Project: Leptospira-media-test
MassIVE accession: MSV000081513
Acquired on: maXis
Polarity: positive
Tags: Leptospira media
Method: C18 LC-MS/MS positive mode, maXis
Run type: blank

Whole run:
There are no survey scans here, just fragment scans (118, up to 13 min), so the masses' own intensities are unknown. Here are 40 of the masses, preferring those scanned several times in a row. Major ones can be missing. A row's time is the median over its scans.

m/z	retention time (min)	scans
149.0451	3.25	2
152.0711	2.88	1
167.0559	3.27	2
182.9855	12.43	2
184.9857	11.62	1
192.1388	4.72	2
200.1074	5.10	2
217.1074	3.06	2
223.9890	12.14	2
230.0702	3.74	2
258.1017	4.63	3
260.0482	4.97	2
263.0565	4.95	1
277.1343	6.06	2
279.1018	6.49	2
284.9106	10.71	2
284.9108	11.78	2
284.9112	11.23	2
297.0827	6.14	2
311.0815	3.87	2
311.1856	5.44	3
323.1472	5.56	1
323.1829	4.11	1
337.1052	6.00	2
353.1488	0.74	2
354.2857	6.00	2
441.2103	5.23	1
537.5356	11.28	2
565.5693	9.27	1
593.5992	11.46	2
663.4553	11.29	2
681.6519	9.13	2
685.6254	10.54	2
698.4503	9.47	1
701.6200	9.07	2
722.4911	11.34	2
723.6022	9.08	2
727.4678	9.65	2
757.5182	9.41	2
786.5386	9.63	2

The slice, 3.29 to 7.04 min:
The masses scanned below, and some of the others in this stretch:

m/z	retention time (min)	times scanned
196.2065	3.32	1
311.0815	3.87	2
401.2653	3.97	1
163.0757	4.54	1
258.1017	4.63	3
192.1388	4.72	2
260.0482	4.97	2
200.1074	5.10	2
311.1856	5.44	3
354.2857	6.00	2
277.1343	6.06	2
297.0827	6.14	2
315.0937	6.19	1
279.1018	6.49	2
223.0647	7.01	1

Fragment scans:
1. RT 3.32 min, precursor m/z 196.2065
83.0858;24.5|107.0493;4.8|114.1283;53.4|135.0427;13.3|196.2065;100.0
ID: [M+H]+ of C13H25N, probably N,N-Dicyclohexylmethylamine, CN(C1CCCCC1)C1CCCCC1. A better scan would help confirm this.
Candidates for C13H25N [M+H]+, with the chance of each: N,N-Dicyclohexylmethylamine, CN(C1CCCCC1)C1CCCCC1 (0.82); N-hept-6-enylcyclohexanamine, C=CCCCCCNC1CCCCC1 (0.05); something else (0.13)
Peak formulas, by exact mass: 83.0858 = C6H11+ (*C1CCCCC1); 114.1283 = C7H16N+ (*N(C)C1CCCCC1); 196.2065 = C13H26N+ (precursor)

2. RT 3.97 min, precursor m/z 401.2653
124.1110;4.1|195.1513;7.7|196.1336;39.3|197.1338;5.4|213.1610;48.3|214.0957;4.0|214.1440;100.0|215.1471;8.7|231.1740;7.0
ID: Tentatively 9-[2-(8-carboxyoctanoylamino)ethylamino]-9-oxononanoic acid, O=C(O)CCCCCCCC(=O)NCCNC(=O)CCCCCCCC(=O)O (C20H36N2O6, [M+H]+).
Candidates for C20H36N2O6 [M+H]+, with the chance of each: 9-[2-(8-carboxyoctanoylamino)ethylamino]-9-oxononanoic acid, O=C(O)CCCCCCCC(=O)NCCNC(=O)CCCCCCCC(=O)O (0.50); something else (0.50)
Peak formulas, by exact mass: 124.1110 = C8H14N+; 196.1336 = C11H18NO2+; 213.1610 = C11H21N2O2+; 214.1440 = C11H20NO3+

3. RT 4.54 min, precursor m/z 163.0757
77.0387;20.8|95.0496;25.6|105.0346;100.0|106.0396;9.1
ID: The ion is C10H11O2+. A better scan would help confirm this.

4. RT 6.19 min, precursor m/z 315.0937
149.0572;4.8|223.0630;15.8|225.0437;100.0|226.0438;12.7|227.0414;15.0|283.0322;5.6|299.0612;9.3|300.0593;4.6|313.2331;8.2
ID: Reads as siloxane background ion.

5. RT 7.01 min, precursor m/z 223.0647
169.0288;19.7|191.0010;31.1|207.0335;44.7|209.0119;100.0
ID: Reads as metal adduct ion.

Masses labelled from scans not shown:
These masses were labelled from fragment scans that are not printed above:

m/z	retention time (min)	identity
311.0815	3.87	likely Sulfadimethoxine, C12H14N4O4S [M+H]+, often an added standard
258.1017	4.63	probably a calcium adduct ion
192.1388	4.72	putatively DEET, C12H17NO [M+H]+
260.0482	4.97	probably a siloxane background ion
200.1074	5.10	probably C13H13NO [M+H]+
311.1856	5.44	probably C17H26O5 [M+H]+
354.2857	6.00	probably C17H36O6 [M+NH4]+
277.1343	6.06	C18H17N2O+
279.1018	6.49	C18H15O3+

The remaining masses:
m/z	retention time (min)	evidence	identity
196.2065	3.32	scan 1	likely N,N-Dicyclohexylmethylamine, C13H25N [M+H]+, usually a lab contaminant
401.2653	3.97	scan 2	tentatively 9-[2-(8-carboxyoctanoylamino)ethylamino]-9-oxononanoic acid, C20H36N2O6 [M+H]+, usually a lab contaminant
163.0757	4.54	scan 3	probably C10H11O2+
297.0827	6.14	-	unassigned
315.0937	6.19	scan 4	probably a siloxane background ion
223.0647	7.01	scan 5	probably a metal adduct ion